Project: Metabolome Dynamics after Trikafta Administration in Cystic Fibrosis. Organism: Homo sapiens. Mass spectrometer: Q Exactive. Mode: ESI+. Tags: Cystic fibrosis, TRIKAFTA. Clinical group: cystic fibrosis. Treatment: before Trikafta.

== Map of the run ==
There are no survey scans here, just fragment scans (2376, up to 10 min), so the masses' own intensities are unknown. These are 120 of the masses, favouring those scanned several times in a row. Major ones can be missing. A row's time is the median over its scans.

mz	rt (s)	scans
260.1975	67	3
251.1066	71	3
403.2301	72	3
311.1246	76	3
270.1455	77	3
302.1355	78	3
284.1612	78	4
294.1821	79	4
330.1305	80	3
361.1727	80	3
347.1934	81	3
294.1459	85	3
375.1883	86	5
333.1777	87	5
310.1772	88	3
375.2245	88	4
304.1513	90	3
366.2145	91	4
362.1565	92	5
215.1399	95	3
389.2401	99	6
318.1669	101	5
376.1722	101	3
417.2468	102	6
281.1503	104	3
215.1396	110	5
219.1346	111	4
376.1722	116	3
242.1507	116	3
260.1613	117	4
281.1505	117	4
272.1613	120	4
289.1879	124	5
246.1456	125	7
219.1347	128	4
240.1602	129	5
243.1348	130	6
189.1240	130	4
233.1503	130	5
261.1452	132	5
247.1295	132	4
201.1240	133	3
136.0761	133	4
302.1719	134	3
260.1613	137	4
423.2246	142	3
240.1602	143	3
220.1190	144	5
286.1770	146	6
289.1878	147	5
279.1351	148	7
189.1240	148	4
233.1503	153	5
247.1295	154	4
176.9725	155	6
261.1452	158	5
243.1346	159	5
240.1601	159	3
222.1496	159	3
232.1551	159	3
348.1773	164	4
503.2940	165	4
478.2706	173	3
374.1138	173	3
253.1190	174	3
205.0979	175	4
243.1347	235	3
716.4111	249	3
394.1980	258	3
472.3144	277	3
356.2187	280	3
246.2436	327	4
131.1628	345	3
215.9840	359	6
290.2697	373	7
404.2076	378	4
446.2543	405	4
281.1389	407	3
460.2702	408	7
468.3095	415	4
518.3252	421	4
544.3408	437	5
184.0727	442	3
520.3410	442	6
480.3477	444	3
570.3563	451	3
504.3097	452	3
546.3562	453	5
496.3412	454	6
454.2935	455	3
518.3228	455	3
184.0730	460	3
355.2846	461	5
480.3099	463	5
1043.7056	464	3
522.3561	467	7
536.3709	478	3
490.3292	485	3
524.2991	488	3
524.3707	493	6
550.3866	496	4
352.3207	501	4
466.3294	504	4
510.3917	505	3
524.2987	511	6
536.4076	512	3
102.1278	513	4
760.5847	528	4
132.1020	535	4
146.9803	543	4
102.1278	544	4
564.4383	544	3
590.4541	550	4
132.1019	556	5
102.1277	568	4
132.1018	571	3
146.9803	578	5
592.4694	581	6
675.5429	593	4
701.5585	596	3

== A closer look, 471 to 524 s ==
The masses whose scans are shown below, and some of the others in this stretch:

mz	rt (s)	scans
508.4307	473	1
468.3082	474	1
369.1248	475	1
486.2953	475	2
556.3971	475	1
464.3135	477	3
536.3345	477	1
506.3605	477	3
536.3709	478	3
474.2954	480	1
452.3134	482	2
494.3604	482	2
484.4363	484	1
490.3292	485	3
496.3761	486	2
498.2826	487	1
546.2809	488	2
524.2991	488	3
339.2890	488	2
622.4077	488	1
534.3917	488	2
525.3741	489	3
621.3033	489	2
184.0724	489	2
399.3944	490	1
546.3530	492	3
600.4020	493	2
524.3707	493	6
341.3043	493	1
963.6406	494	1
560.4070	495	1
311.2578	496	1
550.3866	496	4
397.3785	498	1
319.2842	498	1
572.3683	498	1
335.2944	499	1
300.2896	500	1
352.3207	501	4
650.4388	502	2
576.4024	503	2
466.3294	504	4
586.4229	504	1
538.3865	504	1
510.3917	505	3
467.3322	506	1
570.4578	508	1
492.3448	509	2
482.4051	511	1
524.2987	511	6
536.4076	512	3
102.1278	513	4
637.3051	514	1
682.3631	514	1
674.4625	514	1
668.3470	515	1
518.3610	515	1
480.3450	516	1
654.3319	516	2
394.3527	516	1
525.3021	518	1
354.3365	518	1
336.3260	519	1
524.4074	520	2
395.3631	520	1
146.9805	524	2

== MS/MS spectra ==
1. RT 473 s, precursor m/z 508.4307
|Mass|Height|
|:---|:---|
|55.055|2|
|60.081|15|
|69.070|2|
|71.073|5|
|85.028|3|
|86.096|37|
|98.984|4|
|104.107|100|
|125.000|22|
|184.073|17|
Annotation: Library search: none. Formula: undetermined. Fragments with one fitting formula: 104.107 C5H14NO+, 86.096 C5H12N+, 60.081 C3H10N+. Possible markers: 104.107 (choline).

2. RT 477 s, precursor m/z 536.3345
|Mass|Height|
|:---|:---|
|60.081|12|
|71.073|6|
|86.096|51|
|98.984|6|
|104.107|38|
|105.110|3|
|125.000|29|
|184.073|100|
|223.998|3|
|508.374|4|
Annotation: A weak lead: LPC 18:2;O, C26H50NO8P, [M+H]+.
Annotated peaks: m/z 184.073 C5H15NO4P+ | m/z 125.000 C2H6O4P+ | m/z 104.107 C5H14NO+ | m/z 98.984 H4O4P+ | m/z 86.096 C5H12N+ | m/z 60.081 C3H10N+

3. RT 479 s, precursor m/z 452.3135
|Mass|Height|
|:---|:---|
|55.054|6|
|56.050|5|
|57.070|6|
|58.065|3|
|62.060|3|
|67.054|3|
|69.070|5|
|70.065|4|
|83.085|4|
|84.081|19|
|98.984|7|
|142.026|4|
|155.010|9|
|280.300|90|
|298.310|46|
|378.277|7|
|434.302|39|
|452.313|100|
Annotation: [M+H]+ of LPE O-17:1, C22H46NO6P.
Annotated peaks: m/z 452.313 C22H47NO6P+ (precursor) | m/z 434.302 C22H45NO5P+ loss of H2O | m/z 378.277 C19H41NO4P+ loss of C3H6O2 | m/z 298.310 C19H40NO+ | m/z 280.300 C19H38N+ | m/z 155.010 C3H8O5P+ | m/z 142.026 C2H9NO4P+ | m/z 98.984 H4O4P+ | m/z 84.081 C5H10N+ | m/z 83.085 C6H11+ | m/z 70.065 C4H8N+ | m/z 69.070 C5H9+ | m/z 57.070 C4H9+ | m/z 56.050 C3H6N+ | m/z 55.054 C4H7+

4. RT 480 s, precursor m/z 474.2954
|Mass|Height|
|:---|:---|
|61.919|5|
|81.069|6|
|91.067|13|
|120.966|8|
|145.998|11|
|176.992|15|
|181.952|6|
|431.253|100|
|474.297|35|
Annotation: Elutes with scan 3, and together they fit one molecule, C22H46NO6P, as [M+H]+ there and [M+Na]+ here. A weak lead: LPE O-17:1, C22H46NO6P, [M+Na]+.
Annotated peaks: m/z 474.297 C22H46NNaO6P+ (precursor) | m/z 431.253 C20H41NaO6P+ loss of C2H5N | m/z 176.992 C3H7NaO5P+ | m/z 145.998 C2H6NNaO3P+

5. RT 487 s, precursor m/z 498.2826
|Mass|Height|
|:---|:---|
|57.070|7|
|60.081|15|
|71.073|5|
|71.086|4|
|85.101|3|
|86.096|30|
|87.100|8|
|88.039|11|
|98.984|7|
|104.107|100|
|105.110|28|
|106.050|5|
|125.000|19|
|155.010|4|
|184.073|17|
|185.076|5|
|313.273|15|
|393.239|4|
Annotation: A weak lead: LPS 16:0, C22H44NO9P, [M+H]+.
Annotated peaks: m/z 313.273 C19H37O3+ | m/z 184.073 C5H15NO4P+ | m/z 125.000 C2H6O4P+ | m/z 106.050 C3H8NO3+ | m/z 104.107 C5H14NO+ | m/z 98.984 H4O4P+ | m/z 88.039 C3H6NO2+ | m/z 86.096 C5H12N+ | m/z 71.086 C5H11+ | m/z 60.081 C3H10N+ | m/z 57.070 C4H9+

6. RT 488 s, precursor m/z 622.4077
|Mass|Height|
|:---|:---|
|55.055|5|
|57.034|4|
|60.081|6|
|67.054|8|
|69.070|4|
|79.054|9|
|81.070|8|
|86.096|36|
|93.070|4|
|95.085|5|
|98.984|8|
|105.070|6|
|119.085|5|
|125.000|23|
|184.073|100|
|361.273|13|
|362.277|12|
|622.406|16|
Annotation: Probably PC 23:1;O, C31H60NO9P, as [M+H]+.
Annotated peaks: m/z 622.406 C31H61NO9P+ (precursor) | m/z 184.073 C5H15NO4P+ | m/z 125.000 C2H6O4P+ | m/z 119.085 C9H11+ | m/z 105.070 C8H9+ | m/z 98.984 H4O4P+ | m/z 95.085 C7H11+ | m/z 93.070 C7H9+ | m/z 86.096 C5H12N+ | m/z 81.070 C6H9+ | m/z 79.054 C6H7+ | m/z 67.054 C5H7+ | m/z 60.081 C3H10N+ | m/z 55.055 C4H7+

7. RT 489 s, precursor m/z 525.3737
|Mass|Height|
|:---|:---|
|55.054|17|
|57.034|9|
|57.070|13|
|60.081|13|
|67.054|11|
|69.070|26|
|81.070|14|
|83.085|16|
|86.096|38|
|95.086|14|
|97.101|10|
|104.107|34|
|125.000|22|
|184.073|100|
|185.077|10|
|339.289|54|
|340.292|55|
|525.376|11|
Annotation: Composition C26H55NO7P+; not identified further. Class: Glycerophospholipids. What was isolated is the M+1 isotope of that ion.

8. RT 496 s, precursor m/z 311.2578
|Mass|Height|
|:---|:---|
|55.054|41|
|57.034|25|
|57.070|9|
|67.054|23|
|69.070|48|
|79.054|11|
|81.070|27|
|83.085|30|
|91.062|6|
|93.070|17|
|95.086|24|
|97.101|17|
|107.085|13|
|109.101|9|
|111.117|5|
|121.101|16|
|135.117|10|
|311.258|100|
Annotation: A weak lead: MG 16:1, C19H36O4, [M+H-H2O]+.
Annotated peaks: m/z 311.258 C19H35O3+ (precursor) | m/z 135.117 C10H15+ | m/z 121.101 C9H13+ | m/z 111.117 C8H15+ | m/z 109.101 C8H13+ | m/z 107.085 C8H11+ | m/z 97.101 C7H13+ | m/z 95.086 C7H11+ | m/z 93.070 C7H9+ | m/z 83.085 C6H11+ | m/z 81.070 C6H9+ | m/z 79.054 C6H7+ | m/z 69.070 C5H9+ | m/z 67.054 C5H7+ | m/z 57.070 C4H9+ | m/z 57.034 C3H5O+ | m/z 55.054 C4H7+

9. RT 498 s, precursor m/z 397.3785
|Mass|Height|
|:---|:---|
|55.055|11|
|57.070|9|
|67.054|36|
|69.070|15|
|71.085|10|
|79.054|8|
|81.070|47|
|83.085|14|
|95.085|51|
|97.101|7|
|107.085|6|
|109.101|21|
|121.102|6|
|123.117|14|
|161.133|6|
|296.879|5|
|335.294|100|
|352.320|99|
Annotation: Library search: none. Tentative formulas, best first: C24H49N2O2+, score 0.22. Precursor loses C2H7N to 352.320. Fragments with one fitting formula: 161.133 C12H17+, 123.117 C9H15+, 121.102 C9H13+, 109.101 C8H13+, 107.085 C8H11+, 97.101 C7H13+, 95.085 C7H11+, 83.085 C6H11+, 81.070 C6H9+, 79.054 C6H7+, 71.085 C5H11+, 69.070 C5H9+, 67.054 C5H7+, 57.070 C4H9+, 55.055 C4H7+.

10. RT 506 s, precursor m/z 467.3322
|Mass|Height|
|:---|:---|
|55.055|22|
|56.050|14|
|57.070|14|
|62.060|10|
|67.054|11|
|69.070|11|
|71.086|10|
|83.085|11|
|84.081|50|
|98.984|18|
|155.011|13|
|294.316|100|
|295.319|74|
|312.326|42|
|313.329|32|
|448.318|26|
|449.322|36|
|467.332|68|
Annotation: A weak lead: LPE O-18:1, C23H48NO6P, [M+H]+. What was isolated is the M+1 isotope of that ion.

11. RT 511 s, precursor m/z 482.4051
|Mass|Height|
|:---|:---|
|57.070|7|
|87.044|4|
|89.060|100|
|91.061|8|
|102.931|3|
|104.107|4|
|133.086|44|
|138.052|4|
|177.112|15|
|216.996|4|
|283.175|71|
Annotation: C25H56NO7+; most likely C25H52O7 as [M+NH4]+. No structure assigned. Class: Organooxygen compounds.
Structure candidates for C25H52O7 [M+NH4]+, most likely first: 28% CCCCCCCCCCCCCOCCOCCOCCOCCOCCOCCO | 6% CCCCCCCCCCCC(C)OCCOCCOCCOCCOCCOCCO (in silico) | 66% something else
Annotated peaks: m/z 283.175 C12H27O7+ | m/z 57.070 C4H9+

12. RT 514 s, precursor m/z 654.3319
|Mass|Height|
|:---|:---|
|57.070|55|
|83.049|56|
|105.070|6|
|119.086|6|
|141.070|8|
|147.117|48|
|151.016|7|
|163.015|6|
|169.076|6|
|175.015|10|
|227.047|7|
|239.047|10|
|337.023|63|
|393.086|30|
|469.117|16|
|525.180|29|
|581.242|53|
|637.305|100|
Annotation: [M+NH4]+ of C33H50O8P2; best candidate, uncertain: CC(C)(C)c1ccc(OP2(=O)OCC3(CO2)COP(=O)(Oc2ccc(C(C)(C)C)cc2C(C)(C)C)OC3)c(C(C)(C)C)c1.
Structure candidates for C33H50O8P2 [M+NH4]+, most likely first: 51% CC(C)(C)c1ccc(OP2(=O)OCC3(CO2)COP(=O)(Oc2ccc(C(C)(C)C)cc2C(C)(C)C)OC3)c(C(C)(C)C)c1 | 49% something else
Annotated peaks: m/z 637.305 C33H51O8P2+ loss of NH3 | m/z 581.242 C29H43O8P2+ loss of C4H11N | m/z 525.180 C25H35O8P2+ | m/z 469.117 C21H27O8P2+ | m/z 393.086 C15H23O8P2+ | m/z 337.023 C11H15O8P2+ | m/z 239.047 C11H12O4P+ | m/z 227.047 C10H12O4P+ | m/z 175.015 C6H8O4P+ | m/z 163.015 C5H8O4P+ | m/z 151.016 C4H8O4P+ | m/z 147.117 C11H15+ | m/z 141.070 C11H9+ | m/z 119.086 C9H11+ | m/z 105.070 C8H9+ | m/z 83.049 C5H7O+ | m/z 57.070 C4H9+

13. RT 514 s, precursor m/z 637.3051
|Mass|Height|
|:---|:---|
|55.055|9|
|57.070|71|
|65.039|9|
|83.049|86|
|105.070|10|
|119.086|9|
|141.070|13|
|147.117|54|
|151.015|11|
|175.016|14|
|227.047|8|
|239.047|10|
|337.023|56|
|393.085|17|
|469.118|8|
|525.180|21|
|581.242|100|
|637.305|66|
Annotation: Elutes with scan 12, and the two masses fit one molecule, C33H50O8P2, as [M+NH4]+ there and [M+H]+ here. The ion is then C33H51O8P2+.
Annotated peaks: m/z 637.305 C33H51O8P2+ (precursor) | m/z 581.242 C29H43O8P2+ loss of C4H8 | m/z 525.180 C25H35O8P2+ | m/z 469.118 C21H27O8P2+ | m/z 393.085 C15H23O8P2+ | m/z 337.023 C11H15O8P2+ | m/z 239.047 C11H12O4P+ | m/z 227.047 C10H12O4P+ | m/z 175.016 C6H8O4P+ | m/z 151.015 C4H8O4P+ | m/z 147.117 C11H15+ | m/z 141.070 C11H9+ | m/z 119.086 C9H11+ | m/z 105.070 C8H9+ | m/z 83.049 C5H7O+ | m/z 65.039 C5H5+ | m/z 57.070 C4H9+ | m/z 55.055 C4H7+

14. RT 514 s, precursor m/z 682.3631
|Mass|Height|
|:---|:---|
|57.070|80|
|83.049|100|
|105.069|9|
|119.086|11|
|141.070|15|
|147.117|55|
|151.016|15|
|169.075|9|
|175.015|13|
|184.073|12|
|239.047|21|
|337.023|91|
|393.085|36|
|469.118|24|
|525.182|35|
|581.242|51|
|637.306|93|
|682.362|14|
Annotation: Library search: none. Formula: undetermined. Precursor loses C2H7N to 637.306. Fragments with one fitting formula: 147.117 C11H15+, 141.070 C11H9+, 119.086 C9H11+, 105.069 C8H9+, 57.070 C4H9+.

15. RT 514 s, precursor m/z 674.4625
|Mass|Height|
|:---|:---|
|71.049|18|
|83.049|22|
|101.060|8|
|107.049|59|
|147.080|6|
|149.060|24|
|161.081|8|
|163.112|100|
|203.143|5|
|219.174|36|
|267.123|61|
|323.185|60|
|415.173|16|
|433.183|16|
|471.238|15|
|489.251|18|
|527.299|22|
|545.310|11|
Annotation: Likely CC(C)(C)c1cc(CCC(=O)OCC(CO)(CO)COC(=O)CCc2cc(C(C)(C)C)c(O)c(C(C)(C)C)c2)cc(C(C)(C)C)c1O (C39H60O8, [M+NH4]+). Class: Benzene and substituted derivatives.
Structure candidates for C39H60O8 [M+NH4]+, most likely first: 75% CC(C)(C)c1cc(CCC(=O)OCC(CO)(CO)COC(=O)CCc2cc(C(C)(C)C)c(O)c(C(C)(C)C)c2)cc(C(C)(C)C)c1O | 25% something else
Annotated peaks: m/z 545.310 C31H45O8+ | m/z 489.251 C27H37O8+ | m/z 323.185 C18H27O5+ | m/z 267.123 C14H19O5+ | m/z 219.174 C15H23O+ | m/z 203.143 C14H19O+ | m/z 163.112 C11H15O+ | m/z 161.081 C7H13O4+ | m/z 149.060 C9H9O2+ | m/z 147.080 C10H11O+ | m/z 107.049 C7H7O+ hydroxybenzyl | m/z 101.060 C5H9O2+ | m/z 83.049 C5H7O+ | m/z 71.049 C4H7O+

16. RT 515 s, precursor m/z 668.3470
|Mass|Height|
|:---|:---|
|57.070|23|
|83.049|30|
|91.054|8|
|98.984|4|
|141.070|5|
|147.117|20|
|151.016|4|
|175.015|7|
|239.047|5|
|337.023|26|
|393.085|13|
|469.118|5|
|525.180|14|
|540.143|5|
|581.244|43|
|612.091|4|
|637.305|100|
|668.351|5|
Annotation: Ion formula probably C34H56NO8P2+. Another ion of the same compound would help confirm this.
Annotated peaks: m/z 668.351 C34H56NO8P2+ (precursor) | m/z 637.305 C33H51O8P2+ loss of CH5N | m/z 581.244 C29H43O8P2+ loss of C5H13N | m/z 525.180 C25H35O8P2+ | m/z 469.118 C21H27O8P2+ | m/z 393.085 C15H23O8P2+ | m/z 239.047 C11H12O4P+ | m/z 175.015 C6H8O4P+ | m/z 151.016 C4H8O4P+ | m/z 147.117 C11H15+ | m/z 141.070 C11H9+ | m/z 98.984 H4O4P+ | m/z 91.054 C7H7+ | m/z 83.049 C5H7O+ | m/z 57.070 C4H9+

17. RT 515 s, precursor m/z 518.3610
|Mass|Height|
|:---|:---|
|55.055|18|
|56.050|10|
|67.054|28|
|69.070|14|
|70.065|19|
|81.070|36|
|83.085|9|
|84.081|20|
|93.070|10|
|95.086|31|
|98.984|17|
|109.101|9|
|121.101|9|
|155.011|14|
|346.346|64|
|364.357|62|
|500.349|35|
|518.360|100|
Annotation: A weak lead: LPE O-22:3, C27H52NO6P, [M+H]+.
Annotated peaks: m/z 518.360 C27H53NO6P+ (precursor) | m/z 500.349 C27H51NO5P+ loss of H2O | m/z 364.357 C24H46NO+ | m/z 346.346 C24H44N+ | m/z 155.011 C3H8O5P+ | m/z 121.101 C9H13+ | m/z 109.101 C8H13+ | m/z 98.984 H4O4P+ | m/z 95.086 C7H11+ | m/z 93.070 C7H9+ | m/z 84.081 C5H10N+ | m/z 83.085 C6H11+ | m/z 81.070 C6H9+ | m/z 70.065 C4H8N+ | m/z 69.070 C5H9+ | m/z 67.054 C5H7+ | m/z 56.050 C3H6N+ | m/z 55.055 C4H7+

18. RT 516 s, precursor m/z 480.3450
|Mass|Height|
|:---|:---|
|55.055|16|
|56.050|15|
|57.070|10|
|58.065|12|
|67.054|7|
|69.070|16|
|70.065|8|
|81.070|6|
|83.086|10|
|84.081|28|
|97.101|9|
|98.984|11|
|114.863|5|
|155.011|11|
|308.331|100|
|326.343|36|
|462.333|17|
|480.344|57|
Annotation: Probably LPE O-19:1, C24H50NO6P, as [M+H]+.
Annotated peaks: m/z 480.344 C24H51NO6P+ (precursor) | m/z 462.333 C24H49NO5P+ loss of H2O | m/z 326.343 C21H44NO+ | m/z 308.331 C21H42N+ | m/z 155.011 C3H8O5P+ | m/z 98.984 H4O4P+ | m/z 97.101 C7H13+ | m/z 84.081 C5H10N+ | m/z 83.086 C6H11+ | m/z 81.070 C6H9+ | m/z 70.065 C4H8N+ | m/z 69.070 C5H9+ | m/z 67.054 C5H7+ | m/z 58.065 C3H8N+ | m/z 57.070 C4H9+ | m/z 56.050 C3H6N+ | m/z 55.055 C4H7+

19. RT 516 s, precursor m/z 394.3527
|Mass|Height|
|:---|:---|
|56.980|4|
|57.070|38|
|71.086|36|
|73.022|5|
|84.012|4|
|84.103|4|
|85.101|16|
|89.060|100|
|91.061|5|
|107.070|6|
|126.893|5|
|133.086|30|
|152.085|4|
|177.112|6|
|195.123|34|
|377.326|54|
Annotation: C21H48NO5+; most likely C21H44O5 as [M+NH4]+. No structure assigned.
Annotated peaks: m/z 377.326 C21H45O5+ loss of NH3 | m/z 195.123 C8H19O5+ | m/z 107.070 C4H11O3+ | m/z 85.101 C6H13+ | m/z 71.086 C5H11+ | m/z 57.070 C4H9+

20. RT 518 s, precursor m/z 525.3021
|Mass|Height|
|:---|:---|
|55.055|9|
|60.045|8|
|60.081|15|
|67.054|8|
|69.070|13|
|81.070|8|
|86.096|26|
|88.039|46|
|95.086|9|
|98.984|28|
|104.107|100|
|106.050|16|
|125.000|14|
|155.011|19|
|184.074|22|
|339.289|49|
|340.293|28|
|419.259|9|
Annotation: Probably LPS 18:1, C24H46NO9P, as [M+H]+. What was isolated is the M+1 isotope of that ion.

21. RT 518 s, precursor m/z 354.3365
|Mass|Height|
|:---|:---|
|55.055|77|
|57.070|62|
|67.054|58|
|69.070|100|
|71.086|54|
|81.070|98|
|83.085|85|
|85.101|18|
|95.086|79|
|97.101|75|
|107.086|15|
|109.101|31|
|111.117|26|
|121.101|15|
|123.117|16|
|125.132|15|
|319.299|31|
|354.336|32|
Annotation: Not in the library, but it fragments like FA 22:1 amide offset by +15.9949 = +O. So [M+H]+ of C22H43NO2. Suggests an extra oxygen (hydroxylated or oxidized form). The formula is firmer than the structure.
Annotated peaks: m/z 354.336 C22H44NO2+ (precursor) | m/z 319.299 C22H39O+ loss of H2O + NH3 | m/z 125.132 C9H17+ | m/z 123.117 C9H15+ | m/z 121.101 C9H13+ | m/z 111.117 C8H15+ | m/z 109.101 C8H13+ | m/z 107.086 C8H11+ | m/z 97.101 C7H13+ | m/z 95.086 C7H11+ | m/z 85.101 C6H13+ | m/z 83.085 C6H11+ | m/z 81.070 C6H9+ | m/z 71.086 C5H11+ | m/z 69.070 C5H9+ | m/z 67.054 C5H7+ | m/z 57.070 C4H9+ | m/z 55.055 C4H7+

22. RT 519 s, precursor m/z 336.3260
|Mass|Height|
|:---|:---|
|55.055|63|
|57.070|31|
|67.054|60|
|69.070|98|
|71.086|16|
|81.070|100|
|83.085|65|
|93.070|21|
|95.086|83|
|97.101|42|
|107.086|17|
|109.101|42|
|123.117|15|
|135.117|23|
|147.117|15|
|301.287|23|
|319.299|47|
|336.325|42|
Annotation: Appears at about the same time as scan 21, and together they fit one molecule, C22H43NO2, as [M+H]+ there and [M+H-H2O]+ here. So this ion is probably C22H42NO+.
Annotated peaks: m/z 336.325 C22H42NO+ (precursor) | m/z 319.299 C22H39O+ loss of NH3 | m/z 147.117 C11H15+ | m/z 135.117 C10H15+ | m/z 123.117 C9H15+ | m/z 109.101 C8H13+ | m/z 107.086 C8H11+ | m/z 97.101 C7H13+ | m/z 95.086 C7H11+ | m/z 93.070 C7H9+ | m/z 83.085 C6H11+ | m/z 81.070 C6H9+ | m/z 71.086 C5H11+ | m/z 69.070 C5H9+ | m/z 67.054 C5H7+ | m/z 57.070 C4H9+ | m/z 55.055 C4H7+

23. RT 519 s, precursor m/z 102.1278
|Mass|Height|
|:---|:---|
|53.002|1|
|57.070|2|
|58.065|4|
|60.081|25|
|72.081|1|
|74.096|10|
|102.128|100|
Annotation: Composition C6H16N+; not identified further. Class: Organonitrogen compounds.
Annotated peaks: m/z 102.128 C6H16N+ (precursor) | m/z 74.096 C4H12N+ loss of C2H4 | m/z 72.081 C4H10N+ loss of C2H6 | m/z 60.081 C3H10N+ loss of C3H6 | m/z 58.065 C3H8N+ loss of C3H8 | m/z 57.070 C4H9+ loss of C2H7N

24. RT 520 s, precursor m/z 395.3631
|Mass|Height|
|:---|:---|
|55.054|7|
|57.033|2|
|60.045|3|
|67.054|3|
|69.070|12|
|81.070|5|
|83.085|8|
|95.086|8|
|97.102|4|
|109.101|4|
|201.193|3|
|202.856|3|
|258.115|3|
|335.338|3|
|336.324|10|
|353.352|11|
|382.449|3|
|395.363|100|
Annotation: Composition C24H47N2O2+; not identified further.
Annotated peaks: m/z 395.363 C24H47N2O2+ (precursor) | m/z 353.352 C22H45N2O+ loss of C2H2O | m/z 109.101 C8H13+ | m/z 97.102 C7H13+ | m/z 95.086 C7H11+ | m/z 83.085 C6H11+ | m/z 81.070 C6H9+ | m/z 69.070 C5H9+ | m/z 67.054 C5H7+ | m/z 60.045 C2H6NO+ | m/z 57.033 C3H5O+ | m/z 55.054 C4H7+

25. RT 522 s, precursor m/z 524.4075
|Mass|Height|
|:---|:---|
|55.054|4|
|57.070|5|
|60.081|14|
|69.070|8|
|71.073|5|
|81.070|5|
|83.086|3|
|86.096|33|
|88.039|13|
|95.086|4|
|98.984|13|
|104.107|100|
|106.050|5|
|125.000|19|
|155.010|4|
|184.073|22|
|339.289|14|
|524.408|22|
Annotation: Ion formula probably C27H59NO6P+. Class: Glycerophospholipids. This scan alone may not settle the call.
Structure candidates for C27H58NO6P [M+H]+, most likely first: 22% Edelfosine, CCCCCCCCCCCCCCCCCCOCC(COP(=O)([O-])OCC[N+](C)(C)C)OC | 78% something else
Annotated peaks: m/z 524.408 C27H59NO6P+ (precursor) | m/z 184.073 C5H15NO4P+ | m/z 125.000 C2H6O4P+ | m/z 106.050 C3H8NO3+ | m/z 104.107 C5H14NO+ | m/z 98.984 H4O4P+ | m/z 95.086 C7H11+ | m/z 88.039 C3H6NO2+ | m/z 86.096 C5H12N+ | m/z 81.070 C6H9+ | m/z 69.070 C5H9+ | m/z 60.081 C3H10N+ | m/z 57.070 C4H9+ | m/z 55.054 C4H7+

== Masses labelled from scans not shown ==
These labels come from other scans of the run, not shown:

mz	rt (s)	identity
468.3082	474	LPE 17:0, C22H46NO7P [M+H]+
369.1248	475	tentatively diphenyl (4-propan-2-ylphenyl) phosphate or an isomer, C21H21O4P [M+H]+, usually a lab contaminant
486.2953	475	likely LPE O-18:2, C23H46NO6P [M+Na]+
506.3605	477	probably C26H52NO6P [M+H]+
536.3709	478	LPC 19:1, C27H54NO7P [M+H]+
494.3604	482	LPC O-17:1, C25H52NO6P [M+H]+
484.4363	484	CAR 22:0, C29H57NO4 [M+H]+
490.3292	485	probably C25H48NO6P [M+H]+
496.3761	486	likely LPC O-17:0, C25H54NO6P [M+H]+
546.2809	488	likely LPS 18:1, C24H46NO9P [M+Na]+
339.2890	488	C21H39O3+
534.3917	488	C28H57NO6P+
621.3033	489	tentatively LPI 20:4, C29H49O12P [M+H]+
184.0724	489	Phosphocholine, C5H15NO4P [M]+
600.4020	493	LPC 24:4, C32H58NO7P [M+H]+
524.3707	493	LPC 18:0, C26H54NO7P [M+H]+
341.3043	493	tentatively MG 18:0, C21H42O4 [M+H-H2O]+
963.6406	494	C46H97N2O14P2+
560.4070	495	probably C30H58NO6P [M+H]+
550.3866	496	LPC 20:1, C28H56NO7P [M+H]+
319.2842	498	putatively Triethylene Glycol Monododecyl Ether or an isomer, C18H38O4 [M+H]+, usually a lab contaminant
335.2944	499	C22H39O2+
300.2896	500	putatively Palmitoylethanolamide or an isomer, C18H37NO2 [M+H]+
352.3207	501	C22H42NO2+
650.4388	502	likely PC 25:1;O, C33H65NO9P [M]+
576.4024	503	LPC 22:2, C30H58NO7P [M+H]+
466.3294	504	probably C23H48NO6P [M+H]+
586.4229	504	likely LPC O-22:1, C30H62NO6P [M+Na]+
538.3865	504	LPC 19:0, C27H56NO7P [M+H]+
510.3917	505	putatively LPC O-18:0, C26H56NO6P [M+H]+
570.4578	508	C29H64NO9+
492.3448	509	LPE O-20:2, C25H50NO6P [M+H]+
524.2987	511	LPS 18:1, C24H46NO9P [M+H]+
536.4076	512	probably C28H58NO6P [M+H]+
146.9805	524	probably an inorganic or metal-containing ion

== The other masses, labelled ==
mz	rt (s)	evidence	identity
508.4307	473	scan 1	unknown
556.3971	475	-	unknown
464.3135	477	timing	probably [M+H]+ of the molecule that gives 486.2953 (likely LPE O-18:2)
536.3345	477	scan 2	tentatively LPC 18:2;O, C26H50NO8P [M+H]+
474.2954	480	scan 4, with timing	probably [M+Na]+ of the molecule that gives 452.3134 (LPE O-17:1)
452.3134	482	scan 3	LPE O-17:1, C22H46NO6P [M+H]+
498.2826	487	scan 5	tentatively LPS 16:0, C22H44NO9P [M+H]+
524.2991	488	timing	probably [M+H]+ of the molecule that gives 546.2809 (likely LPS 18:1)
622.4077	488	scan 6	likely PC 23:1;O, C31H60NO9P [M+H]+
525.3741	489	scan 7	perhaps an isotope peak of C26H55NO7P+
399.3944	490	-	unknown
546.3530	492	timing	probably [M+Na]+ of the molecule that gives 524.3707 (LPC 18:0)
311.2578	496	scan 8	tentatively MG 16:1, C19H36O4 [M+H-H2O]+
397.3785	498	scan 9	unknown
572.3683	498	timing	probably [M+Na]+ of the molecule that gives 550.3866 (LPC 20:1)
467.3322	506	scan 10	perhaps an isotope peak of C23H49NO6P+
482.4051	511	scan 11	probably C25H52O7 [M+NH4]+
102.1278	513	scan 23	C6H16N+
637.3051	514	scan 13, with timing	probably [M+H]+ of the molecule that gives 654.3319 (C33H50O8P2), usually a lab contaminant
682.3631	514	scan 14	unknown
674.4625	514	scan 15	likely CC(C)(C)c1cc(CCC(=O)OCC(CO)(CO)COC(=O)CCc2cc(C(C)(C)C)c(O)c(C(C)(C)C)c2)cc(C(C)(C)C)c1O, C39H60O8 [M+NH4]+, usually a lab contaminant
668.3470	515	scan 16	tentatively C34H56NO8P2+
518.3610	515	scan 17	tentatively LPE O-22:3, C27H52NO6P [M+H]+
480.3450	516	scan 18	likely LPE O-19:1, C24H50NO6P [M+H]+
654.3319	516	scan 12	tentatively CC(C)(C)c1ccc(OP2(=O)OCC3(CO2)COP(=O)(Oc2ccc(C(C)(C)C)cc2C(C)(C)C)OC3)c(C(C)(C)C)c1, C33H50O8P2 [M+NH4]+, usually a lab contaminant
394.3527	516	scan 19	probably C21H44O5 [M+NH4]+
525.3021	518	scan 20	perhaps an isotope peak of C24H47NO9P+
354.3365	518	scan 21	probably C22H43NO2 [M+H]+
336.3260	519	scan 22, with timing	probably [M+H-H2O]+ of the molecule that gives 354.3365 (C22H43NO2)
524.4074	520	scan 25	tentatively C27H59NO6P+
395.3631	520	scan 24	C24H47N2O2+

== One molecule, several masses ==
- At 475 s, 2 masses probably come from one molecule, likely LPE O-18:2 (C23H46NO6P): 486.2953 [M+Na]+ and 464.3135 [M+H]+.
- At 482 s, 2 masses probably come from one molecule, LPE O-17:1 (C22H46NO6P): 452.3134 [M+H]+ and 474.2954 [M+Na]+.
- At 488 s, 2 masses probably come from one molecule, likely LPS 18:1 (C24H46NO9P): 546.2809 [M+Na]+ and 524.2991 [M+H]+.
- At 493 s, 2 masses probably come from one molecule, LPC 18:0 (C26H54NO7P): 524.3707 [M+H]+ and 546.3530 [M+Na]+.
- At 496 s, 2 masses probably come from one molecule, LPC 20:1 (C28H56NO7P): 550.3866 [M+H]+ and 572.3683 [M+Na]+.
- At 516 s, 2 masses probably come from one molecule, tentatively CC(C)(C)c1ccc(OP2(=O)OCC3(CO2)COP(=O)(Oc2ccc(C(C)(C)C)cc2C(C)(C)C)OC3)c(C(C)(C)C)c1 (C33H50O8P2), usually a lab contaminant: 654.3319 [M+NH4]+ and 637.3051 [M+H]+.
- At 518 s, 2 masses probably come from one molecule, C22H43NO2: 354.3365 [M+H]+ and 336.3260 [M+H-H2O]+.